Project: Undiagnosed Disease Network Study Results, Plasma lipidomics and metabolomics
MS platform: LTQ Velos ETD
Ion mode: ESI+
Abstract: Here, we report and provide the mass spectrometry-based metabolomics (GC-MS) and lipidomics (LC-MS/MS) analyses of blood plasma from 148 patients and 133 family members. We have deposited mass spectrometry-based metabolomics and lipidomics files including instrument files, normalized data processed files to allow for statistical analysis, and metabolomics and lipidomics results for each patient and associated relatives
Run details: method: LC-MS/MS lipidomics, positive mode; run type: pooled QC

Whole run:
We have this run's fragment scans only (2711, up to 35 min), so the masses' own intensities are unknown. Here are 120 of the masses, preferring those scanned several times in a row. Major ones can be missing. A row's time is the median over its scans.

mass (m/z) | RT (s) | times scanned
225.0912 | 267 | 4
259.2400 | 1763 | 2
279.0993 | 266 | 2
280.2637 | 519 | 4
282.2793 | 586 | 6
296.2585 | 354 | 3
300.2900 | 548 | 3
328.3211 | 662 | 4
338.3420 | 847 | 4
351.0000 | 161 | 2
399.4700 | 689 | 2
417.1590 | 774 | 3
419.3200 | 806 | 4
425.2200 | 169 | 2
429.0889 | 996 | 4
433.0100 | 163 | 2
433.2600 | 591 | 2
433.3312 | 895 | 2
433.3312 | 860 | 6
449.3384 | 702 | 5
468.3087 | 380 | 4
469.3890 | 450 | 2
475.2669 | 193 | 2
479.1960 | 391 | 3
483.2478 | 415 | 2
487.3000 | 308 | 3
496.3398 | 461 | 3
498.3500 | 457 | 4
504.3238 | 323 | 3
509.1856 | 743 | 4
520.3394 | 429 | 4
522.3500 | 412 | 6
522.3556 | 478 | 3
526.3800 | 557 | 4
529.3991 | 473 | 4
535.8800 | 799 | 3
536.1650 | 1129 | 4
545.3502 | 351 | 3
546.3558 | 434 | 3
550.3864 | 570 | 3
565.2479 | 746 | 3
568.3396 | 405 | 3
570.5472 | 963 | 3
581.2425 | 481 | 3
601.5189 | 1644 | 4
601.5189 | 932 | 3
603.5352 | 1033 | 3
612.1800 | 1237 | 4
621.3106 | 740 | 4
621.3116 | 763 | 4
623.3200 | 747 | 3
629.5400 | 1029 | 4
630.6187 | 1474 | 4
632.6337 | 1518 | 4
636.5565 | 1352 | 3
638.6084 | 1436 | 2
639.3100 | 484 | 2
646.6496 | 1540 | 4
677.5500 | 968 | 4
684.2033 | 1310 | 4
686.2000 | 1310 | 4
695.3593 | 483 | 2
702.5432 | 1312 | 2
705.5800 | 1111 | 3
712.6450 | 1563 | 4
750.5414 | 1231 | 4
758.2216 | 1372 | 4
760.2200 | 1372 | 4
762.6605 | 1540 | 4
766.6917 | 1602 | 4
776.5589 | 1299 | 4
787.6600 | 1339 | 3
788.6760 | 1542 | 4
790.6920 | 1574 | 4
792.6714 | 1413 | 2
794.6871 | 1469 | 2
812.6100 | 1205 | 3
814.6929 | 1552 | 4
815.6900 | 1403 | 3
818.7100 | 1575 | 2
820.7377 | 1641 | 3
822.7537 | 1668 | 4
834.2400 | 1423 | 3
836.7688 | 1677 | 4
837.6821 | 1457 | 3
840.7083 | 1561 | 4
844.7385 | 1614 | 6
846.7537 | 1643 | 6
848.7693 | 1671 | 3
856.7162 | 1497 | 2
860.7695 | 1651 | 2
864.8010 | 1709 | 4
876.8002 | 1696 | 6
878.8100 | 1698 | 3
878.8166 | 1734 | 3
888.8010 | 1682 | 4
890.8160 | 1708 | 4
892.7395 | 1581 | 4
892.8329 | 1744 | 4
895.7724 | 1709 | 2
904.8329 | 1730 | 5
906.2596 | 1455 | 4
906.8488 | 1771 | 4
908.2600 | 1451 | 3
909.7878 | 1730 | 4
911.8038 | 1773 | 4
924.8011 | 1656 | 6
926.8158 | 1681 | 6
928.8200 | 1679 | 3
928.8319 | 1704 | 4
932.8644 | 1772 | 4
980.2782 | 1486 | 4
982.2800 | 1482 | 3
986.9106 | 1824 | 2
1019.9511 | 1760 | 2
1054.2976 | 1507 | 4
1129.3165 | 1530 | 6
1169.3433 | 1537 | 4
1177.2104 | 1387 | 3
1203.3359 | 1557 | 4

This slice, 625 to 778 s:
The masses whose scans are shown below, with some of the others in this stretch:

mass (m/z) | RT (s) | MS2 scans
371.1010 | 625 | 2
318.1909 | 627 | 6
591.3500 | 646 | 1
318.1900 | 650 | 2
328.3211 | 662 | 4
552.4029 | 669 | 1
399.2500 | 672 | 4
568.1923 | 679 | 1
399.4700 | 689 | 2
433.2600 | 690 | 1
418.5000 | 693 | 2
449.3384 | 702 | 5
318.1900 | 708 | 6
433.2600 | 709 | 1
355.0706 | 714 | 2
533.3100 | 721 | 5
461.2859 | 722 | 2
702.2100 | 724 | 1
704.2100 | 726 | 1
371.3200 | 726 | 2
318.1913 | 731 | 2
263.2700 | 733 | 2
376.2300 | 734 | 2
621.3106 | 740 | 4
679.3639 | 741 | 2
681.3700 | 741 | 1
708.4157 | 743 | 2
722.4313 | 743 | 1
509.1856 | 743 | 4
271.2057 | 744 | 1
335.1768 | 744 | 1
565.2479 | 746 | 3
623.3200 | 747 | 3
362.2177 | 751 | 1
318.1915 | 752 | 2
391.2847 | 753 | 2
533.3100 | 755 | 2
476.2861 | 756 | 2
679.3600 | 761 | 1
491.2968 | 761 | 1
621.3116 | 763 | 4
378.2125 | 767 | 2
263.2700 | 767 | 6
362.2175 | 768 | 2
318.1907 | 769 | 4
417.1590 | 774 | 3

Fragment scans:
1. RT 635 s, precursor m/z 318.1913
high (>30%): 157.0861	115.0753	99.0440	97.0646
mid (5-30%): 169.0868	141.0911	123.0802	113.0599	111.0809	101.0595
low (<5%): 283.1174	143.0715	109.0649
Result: Likely formula C15H24O6 ([M+NH4]+, ion C15H28NO6+). (p = 0.93).
Assigned peaks: 97.0646 C6H9O+; 99.0440 C5H7O2+; 101.0595 C5H9O2+; 109.0649 C7H9O+; 111.0809 C7H11O+; 113.0599 C6H9O2+; 115.0753 C6H11O2+; 123.0802 C8H11O+ (C7H17NO5 lost); 141.0911 C8H13O2+ (C7H15NO4 lost); 157.0861 C8H13O3+ (C7H15NO3 lost); 169.0868 C9H13O3+ (C6H15NO3 lost)

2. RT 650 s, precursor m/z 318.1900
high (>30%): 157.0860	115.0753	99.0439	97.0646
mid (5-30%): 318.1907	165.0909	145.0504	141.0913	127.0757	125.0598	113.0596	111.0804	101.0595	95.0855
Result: Likely formula C15H24O6 ([M+NH4]+, ion C15H28NO6+). (p = 0.93).
Assigned peaks: 95.0855 C7H11+; 97.0646 C6H9O+; 99.0439 C5H7O2+; 101.0595 C5H9O2+; 111.0804 C7H11O+; 113.0596 C6H9O2+; 115.0753 C6H11O2+; 125.0598 C7H9O2+ (C8H19NO4 lost); 127.0757 C7H11O2+ (C8H17NO4 lost); 141.0913 C8H13O2+ (C7H15NO4 lost); 145.0504 C6H9O4+ (C9H19NO2 lost); 157.0860 C8H13O3+ (C7H15NO3 lost); 165.0909 C10H13O2+; 318.1907 precursor

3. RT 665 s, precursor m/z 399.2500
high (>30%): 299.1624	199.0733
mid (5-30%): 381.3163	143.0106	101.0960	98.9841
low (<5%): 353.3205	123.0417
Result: C18H39O7P, [M+H]+: Tri(butoxyethyl)phosphate or an isomer (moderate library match). CCCCOCCOP(=O)(OCCOCCCC)OCCOCCCC.
Assigned peaks: 98.9841 H4O4P+; 101.0960 C6H13O+; 143.0106 C2H8O5P+; 199.0733 C6H16O5P+; 299.1624 C12H28O6P+ (C6H12O lost)

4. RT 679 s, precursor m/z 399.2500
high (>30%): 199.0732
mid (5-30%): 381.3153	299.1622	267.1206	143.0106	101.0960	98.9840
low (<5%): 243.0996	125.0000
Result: Formula C18H39O7P, ion [M+H]+. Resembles Tri(butoxyethyl)phosphate (CCCCOCCOP(=O)(OCCOCCCC)OCCOCCCC) but not peak for peak; possibly an isomer.
Assigned peaks: 98.9840 H4O4P+; 101.0960 C6H13O+; 125.0000 C2H6O4P+; 143.0106 C2H8O5P+; 199.0732 C6H16O5P+; 243.0996 C8H20O6P+ (C10H20O lost); 299.1622 C12H28O6P+ (C6H12O lost)

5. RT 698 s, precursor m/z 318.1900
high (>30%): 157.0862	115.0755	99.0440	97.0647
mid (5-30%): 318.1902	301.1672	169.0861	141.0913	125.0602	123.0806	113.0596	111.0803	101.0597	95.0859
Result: Likely formula C15H24O6 ([M+NH4]+, ion C15H28NO6+). (p = 0.93).
Assigned peaks: 95.0859 C7H11+; 97.0647 C6H9O+; 99.0440 C5H7O2+; 101.0597 C5H9O2+; 111.0803 C7H11O+; 113.0596 C6H9O2+; 115.0755 C6H11O2+; 123.0806 C8H11O+ (C7H17NO5 lost); 125.0602 C7H9O2+ (C8H19NO4 lost); 141.0913 C8H13O2+ (C7H15NO4 lost); 157.0862 C8H13O3+ (C7H15NO3 lost); 169.0861 C9H13O3+ (C6H15NO3 lost); 318.1902 precursor

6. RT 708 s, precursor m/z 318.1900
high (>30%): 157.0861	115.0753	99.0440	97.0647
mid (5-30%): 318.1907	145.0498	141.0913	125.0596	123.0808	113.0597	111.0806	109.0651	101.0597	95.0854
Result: Likely formula C15H24O6 ([M+NH4]+, ion C15H28NO6+). (p = 0.93).
Assigned peaks: 95.0854 C7H11+; 97.0647 C6H9O+; 99.0440 C5H7O2+; 101.0597 C5H9O2+; 109.0651 C7H9O+; 111.0806 C7H11O+; 113.0597 C6H9O2+; 115.0753 C6H11O2+; 123.0808 C8H11O+ (C7H17NO5 lost); 125.0596 C7H9O2+ (C8H19NO4 lost); 141.0913 C8H13O2+ (C7H15NO4 lost); 145.0498 C6H9O4+ (C9H19NO2 lost); 157.0861 C8H13O3+ (C7H15NO3 lost); 318.1907 precursor

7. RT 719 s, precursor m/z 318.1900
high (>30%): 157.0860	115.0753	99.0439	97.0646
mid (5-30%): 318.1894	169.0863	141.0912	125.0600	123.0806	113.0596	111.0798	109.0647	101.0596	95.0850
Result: Likely formula C15H24O6 ([M+NH4]+, ion C15H28NO6+). (p = 0.93).
Assigned peaks: 95.0850 C7H11+; 97.0646 C6H9O+; 99.0439 C5H7O2+; 101.0596 C5H9O2+; 109.0647 C7H9O+; 111.0798 C7H11O+; 113.0596 C6H9O2+; 115.0753 C6H11O2+; 123.0806 C8H11O+ (C7H17NO5 lost); 125.0600 C7H9O2+ (C8H19NO4 lost); 141.0912 C8H13O2+ (C7H15NO4 lost); 157.0860 C8H13O3+ (C7H15NO3 lost); 169.0863 C9H13O3+ (C6H15NO3 lost); 318.1894 precursor

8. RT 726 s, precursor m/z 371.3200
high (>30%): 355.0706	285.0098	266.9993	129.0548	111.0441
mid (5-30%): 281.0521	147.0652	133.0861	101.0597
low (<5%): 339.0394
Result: Reads as siloxane background ion. (p = 0.95)

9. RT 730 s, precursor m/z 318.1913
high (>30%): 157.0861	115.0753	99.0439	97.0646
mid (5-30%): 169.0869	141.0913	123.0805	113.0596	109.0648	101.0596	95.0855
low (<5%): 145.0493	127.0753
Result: Likely formula C15H24O6 ([M+NH4]+, ion C15H28NO6+). (p = 0.93).
Assigned peaks: 95.0855 C7H11+; 97.0646 C6H9O+; 99.0439 C5H7O2+; 101.0596 C5H9O2+; 109.0648 C7H9O+; 113.0596 C6H9O2+; 115.0753 C6H11O2+; 123.0805 C8H11O+ (C7H17NO5 lost); 127.0753 C7H11O2+ (C8H17NO4 lost); 141.0913 C8H13O2+ (C7H15NO4 lost); 145.0493 C6H9O4+ (C9H19NO2 lost); 157.0861 C8H13O3+ (C7H15NO3 lost); 169.0869 C9H13O3+ (C6H15NO3 lost)

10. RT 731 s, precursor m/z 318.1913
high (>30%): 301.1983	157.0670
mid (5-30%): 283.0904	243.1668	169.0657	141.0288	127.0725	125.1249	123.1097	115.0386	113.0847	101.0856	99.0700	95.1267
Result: Ion formula C15H28NO6+; adduct and structure open. This scan alone may not settle the call. Much of the strong signal is not assigned to this ion.

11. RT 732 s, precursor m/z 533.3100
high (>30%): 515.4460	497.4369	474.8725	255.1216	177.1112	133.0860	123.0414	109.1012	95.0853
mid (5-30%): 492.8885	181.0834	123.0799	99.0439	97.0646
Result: Fragments with one fitting formula: 133.0860 C6H13O3+, 109.1012 C8H13+, 95.0853 C7H11+.

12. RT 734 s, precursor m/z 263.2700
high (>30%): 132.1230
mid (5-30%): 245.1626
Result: Ion formula probably C14H35N2O2+. This scan alone may not settle the call. Much of the strong signal is not assigned to this ion.

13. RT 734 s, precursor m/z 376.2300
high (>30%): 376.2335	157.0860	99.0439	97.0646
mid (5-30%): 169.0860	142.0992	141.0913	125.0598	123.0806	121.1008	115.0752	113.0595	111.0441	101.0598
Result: Candidate ion formulas, none certain: C16H35NNaO7+ 0.81. If right, neutral C16H35NO7, [M+Na]+. Under C16H35NNaO7+: fragments: 169.0860 C9H13O3+, 157.0860 C8H13O3+, 141.0913 C8H13O2+, 125.0598 C7H9O2+, 123.0806 C8H11O+, 121.1008 C9H13+, 115.0752 C6H11O2+, 113.0595 C6H9O2+, 111.0441 C6H7O2+, 101.0598 C5H9O2+, 99.0439 C5H7O2+, 97.0646 C6H9O+.

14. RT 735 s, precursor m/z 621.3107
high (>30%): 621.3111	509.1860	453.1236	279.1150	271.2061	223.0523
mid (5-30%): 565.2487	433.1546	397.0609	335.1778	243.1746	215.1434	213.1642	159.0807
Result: Likely formula C33H50O7P2 ([M+H]+, ion C33H51O7P2+). (p = 0.96). Class: Benzene and substituted derivatives.
Assigned peaks: 159.0807 C11H11O+; 213.1642 C16H21+; 215.1434 C15H19O+; 223.0523 C11H12O3P+; 243.1746 C17H23O+; 271.2061 C19H27O+; 279.1150 C15H20O3P+; 335.1778 C19H28O3P+; 397.0609 C17H19O7P2+; 433.1546 C19H31O7P2+ (C14H20 lost); 453.1236 C21H27O7P2+ (C12H24 lost); 509.1860 C25H35O7P2+ (C8H16 lost); 565.2487 C29H43O7P2+ (C4H8 lost); 621.3111 precursor

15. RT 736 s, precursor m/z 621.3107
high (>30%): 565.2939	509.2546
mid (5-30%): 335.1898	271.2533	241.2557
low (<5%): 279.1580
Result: Ion formula C33H51O7P2+; adduct and structure open. This scan alone may not settle the call.

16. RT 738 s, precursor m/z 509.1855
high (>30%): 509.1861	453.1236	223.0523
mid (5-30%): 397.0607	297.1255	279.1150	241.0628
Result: Reads as metal adduct ion. (p = 0.66)

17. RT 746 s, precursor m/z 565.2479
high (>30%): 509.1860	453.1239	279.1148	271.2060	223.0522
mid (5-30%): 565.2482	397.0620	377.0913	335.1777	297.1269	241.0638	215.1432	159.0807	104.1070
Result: Ion formula probably C29H43O7P2+. (p = 0.58).
Assigned peaks: 159.0807 C11H11O+; 215.1432 C15H19O+; 223.0522 C11H12O3P+; 271.2060 C19H27O+; 279.1148 C15H20O3P+; 297.1269 C22H17O+; 335.1777 C19H28O3P+; 377.0913 C15H23O7P2+ (C14H20 lost); 397.0620 C17H19O7P2+ (C12H24 lost); 453.1239 C21H27O7P2+ (C8H16 lost); 509.1860 C25H35O7P2+ (C4H8 lost); 565.2482 precursor

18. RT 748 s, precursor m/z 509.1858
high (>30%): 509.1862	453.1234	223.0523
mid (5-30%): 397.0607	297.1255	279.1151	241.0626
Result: Reads as metal adduct ion. (p = 0.66)

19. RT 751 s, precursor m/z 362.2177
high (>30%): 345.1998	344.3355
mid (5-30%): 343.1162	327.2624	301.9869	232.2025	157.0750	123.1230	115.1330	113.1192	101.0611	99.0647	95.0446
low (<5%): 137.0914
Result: Ion formula C17H32NO7+; adduct and structure open. This scan alone may not settle the call.

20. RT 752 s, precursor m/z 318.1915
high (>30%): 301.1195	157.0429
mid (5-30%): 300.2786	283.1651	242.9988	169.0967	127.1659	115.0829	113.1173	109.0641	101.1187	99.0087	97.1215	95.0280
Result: Ion formula C15H28NO6+; adduct and structure open. This scan alone may not settle the call. Much of the strong signal is not assigned to this ion.

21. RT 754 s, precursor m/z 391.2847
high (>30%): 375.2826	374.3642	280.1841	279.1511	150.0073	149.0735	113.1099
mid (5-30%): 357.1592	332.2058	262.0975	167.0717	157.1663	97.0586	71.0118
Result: Ion formula probably C24H39O4+. This scan alone may not settle the call. Much of the strong signal is not assigned to this ion.

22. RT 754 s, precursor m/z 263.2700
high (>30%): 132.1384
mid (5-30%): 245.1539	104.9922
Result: Ion formula probably C14H35N2O2+. (p = 0.74).
Assigned peaks: 132.1384 C7H18NO+ (C7H17NO lost)

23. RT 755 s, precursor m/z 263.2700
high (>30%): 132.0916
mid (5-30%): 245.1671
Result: Ion formula probably C14H35N2O2+. This scan alone may not settle the call. Much of the strong signal is not assigned to this ion.

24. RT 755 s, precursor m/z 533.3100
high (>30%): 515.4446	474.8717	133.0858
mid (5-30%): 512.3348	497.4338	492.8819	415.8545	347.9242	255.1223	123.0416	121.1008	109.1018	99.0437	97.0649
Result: Ion formula probably C30H45O8+. This scan alone may not settle the call.

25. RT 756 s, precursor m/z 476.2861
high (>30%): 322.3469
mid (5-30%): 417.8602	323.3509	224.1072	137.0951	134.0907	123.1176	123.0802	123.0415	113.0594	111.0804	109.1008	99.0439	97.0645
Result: Fragments with one fitting formula: 123.1176 C9H15+, 109.1008 C8H13+.

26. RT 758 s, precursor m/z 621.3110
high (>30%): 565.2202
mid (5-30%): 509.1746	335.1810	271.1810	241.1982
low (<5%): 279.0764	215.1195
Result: Ion formula C33H51O7P2+; adduct and structure open. This scan alone may not settle the call. Much of the strong signal is not assigned to this ion.

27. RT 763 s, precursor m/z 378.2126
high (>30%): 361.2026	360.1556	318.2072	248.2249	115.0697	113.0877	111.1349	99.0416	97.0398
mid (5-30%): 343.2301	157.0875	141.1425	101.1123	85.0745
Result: Ion formula probably C17H32NO8+. This scan alone may not settle the call. Much of the strong signal is not assigned to this ion.

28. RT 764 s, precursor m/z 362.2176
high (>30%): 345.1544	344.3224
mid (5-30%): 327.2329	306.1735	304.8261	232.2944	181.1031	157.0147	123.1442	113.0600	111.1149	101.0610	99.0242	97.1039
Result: Ion formula C17H32NO7+; adduct and structure open. This scan alone may not settle the call.

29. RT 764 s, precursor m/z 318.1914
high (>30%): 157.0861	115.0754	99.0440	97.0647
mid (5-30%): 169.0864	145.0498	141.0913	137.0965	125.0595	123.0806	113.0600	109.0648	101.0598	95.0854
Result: Likely formula C15H24O6 ([M+NH4]+, ion C15H28NO6+). (p = 0.88).
Assigned peaks: 95.0854 C7H11+; 97.0647 C6H9O+; 99.0440 C5H7O2+; 101.0598 C5H9O2+; 109.0648 C7H9O+; 113.0600 C6H9O2+; 115.0754 C6H11O2+; 123.0806 C8H11O+ (C7H17NO5 lost); 125.0595 C7H9O2+ (C8H19NO4 lost); 137.0965 C9H13O+ (C6H15NO5 lost); 141.0913 C8H13O2+ (C7H15NO4 lost); 145.0498 C6H9O4+ (C9H19NO2 lost); 157.0861 C8H13O3+ (C7H15NO3 lost); 169.0864 C9H13O3+ (C6H15NO3 lost)
Ranked candidates for C15H24O6 [M+NH4]+: CC=COC1C(C2COC(C)(C)O2)OC2OC(C)(C)OC21: 0.11; something else: 0.89

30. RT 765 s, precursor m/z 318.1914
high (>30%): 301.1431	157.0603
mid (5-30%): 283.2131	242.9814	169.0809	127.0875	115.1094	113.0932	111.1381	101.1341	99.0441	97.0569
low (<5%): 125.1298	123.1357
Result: Ion formula C15H28NO6+; adduct and structure open. This scan alone may not settle the call. Much of the strong signal is not assigned to this ion.

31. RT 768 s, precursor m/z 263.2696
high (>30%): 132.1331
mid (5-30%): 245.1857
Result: Ion formula probably C14H35N2O2+. This scan alone may not settle the call. Much of the strong signal is not assigned to this ion.

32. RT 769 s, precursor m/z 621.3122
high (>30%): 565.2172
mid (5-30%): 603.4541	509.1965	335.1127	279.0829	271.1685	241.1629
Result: Ion formula C33H51O7P2+; adduct and structure open. This scan alone may not settle the call. Much of the strong signal is not assigned to this ion.

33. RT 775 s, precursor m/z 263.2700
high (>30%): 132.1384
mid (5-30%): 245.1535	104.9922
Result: Ion formula probably C14H35N2O2+. (p = 0.74).
Assigned peaks: 132.1384 C7H18NO+ (C7H17NO lost)

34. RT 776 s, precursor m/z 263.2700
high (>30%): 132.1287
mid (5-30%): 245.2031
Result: Ion formula probably C14H35N2O2+. This scan alone may not settle the call. Much of the strong signal is not assigned to this ion.

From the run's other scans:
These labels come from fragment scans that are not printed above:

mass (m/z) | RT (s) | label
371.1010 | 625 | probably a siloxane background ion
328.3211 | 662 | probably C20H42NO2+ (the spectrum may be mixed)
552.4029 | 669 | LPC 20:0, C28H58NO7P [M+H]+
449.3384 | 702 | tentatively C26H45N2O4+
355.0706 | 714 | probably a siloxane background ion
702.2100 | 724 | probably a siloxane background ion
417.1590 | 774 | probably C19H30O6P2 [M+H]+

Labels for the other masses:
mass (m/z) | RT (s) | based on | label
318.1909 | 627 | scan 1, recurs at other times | probably C15H24O6 [M+NH4]+ (perhaps background, or a peak's tail)
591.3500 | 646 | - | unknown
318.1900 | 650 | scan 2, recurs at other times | probably C15H24O6 [M+NH4]+ (perhaps background, or a peak's tail)
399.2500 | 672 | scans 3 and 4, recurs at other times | tentatively Tri(butoxyethyl)phosphate or an isomer, C18H39O7P [M+H]+, usually a lab contaminant (perhaps background, or a peak's tail)
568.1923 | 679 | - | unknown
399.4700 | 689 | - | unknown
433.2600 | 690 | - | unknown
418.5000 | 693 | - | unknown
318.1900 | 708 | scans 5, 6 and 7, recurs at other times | probably C15H24O6 [M+NH4]+ (perhaps background, or a peak's tail)
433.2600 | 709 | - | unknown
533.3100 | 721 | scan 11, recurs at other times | unknown (perhaps background, or a peak's tail)
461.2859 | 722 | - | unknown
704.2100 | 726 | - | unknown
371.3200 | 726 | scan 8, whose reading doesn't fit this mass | unknown
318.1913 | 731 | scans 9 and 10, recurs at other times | probably C15H24O6 [M+NH4]+ (perhaps background, or a peak's tail)
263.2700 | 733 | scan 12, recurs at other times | tentatively C14H35N2O2+ (the spectrum may be mixed) (perhaps background, or a peak's tail)
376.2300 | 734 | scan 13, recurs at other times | unknown (perhaps background, or a peak's tail)
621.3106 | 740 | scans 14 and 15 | probably C33H50O7P2 [M+H]+
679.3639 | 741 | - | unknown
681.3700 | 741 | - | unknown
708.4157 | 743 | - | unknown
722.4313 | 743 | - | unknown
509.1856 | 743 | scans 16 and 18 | probably a metal adduct ion
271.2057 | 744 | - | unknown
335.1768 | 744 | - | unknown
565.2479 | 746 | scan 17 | tentatively C29H43O7P2+
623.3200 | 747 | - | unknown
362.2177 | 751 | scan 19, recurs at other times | probably C17H32NO7+ (perhaps background, or a peak's tail)
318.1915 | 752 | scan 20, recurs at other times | probably C15H28NO6+ (the spectrum may be mixed) (perhaps background, or a peak's tail)
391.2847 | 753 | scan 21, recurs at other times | tentatively C24H39O4+ (the spectrum may be mixed) (perhaps background, or a peak's tail)
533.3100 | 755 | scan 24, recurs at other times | tentatively C30H45O8+ (perhaps background, or a peak's tail)
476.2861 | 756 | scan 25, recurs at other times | unknown (perhaps background, or a peak's tail)
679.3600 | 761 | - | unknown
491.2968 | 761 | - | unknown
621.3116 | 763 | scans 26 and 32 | probably C33H51O7P2+ (the spectrum may be mixed)
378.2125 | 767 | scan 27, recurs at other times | tentatively C17H32NO8+ (the spectrum may be mixed) (perhaps background, or a peak's tail)
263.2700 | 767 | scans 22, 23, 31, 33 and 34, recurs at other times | tentatively C14H35N2O2+ (perhaps background, or a peak's tail)
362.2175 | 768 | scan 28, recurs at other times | probably C17H32NO7+ (perhaps background, or a peak's tail)
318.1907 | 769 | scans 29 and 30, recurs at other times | probably C15H24O6 [M+NH4]+ (perhaps background, or a peak's tail)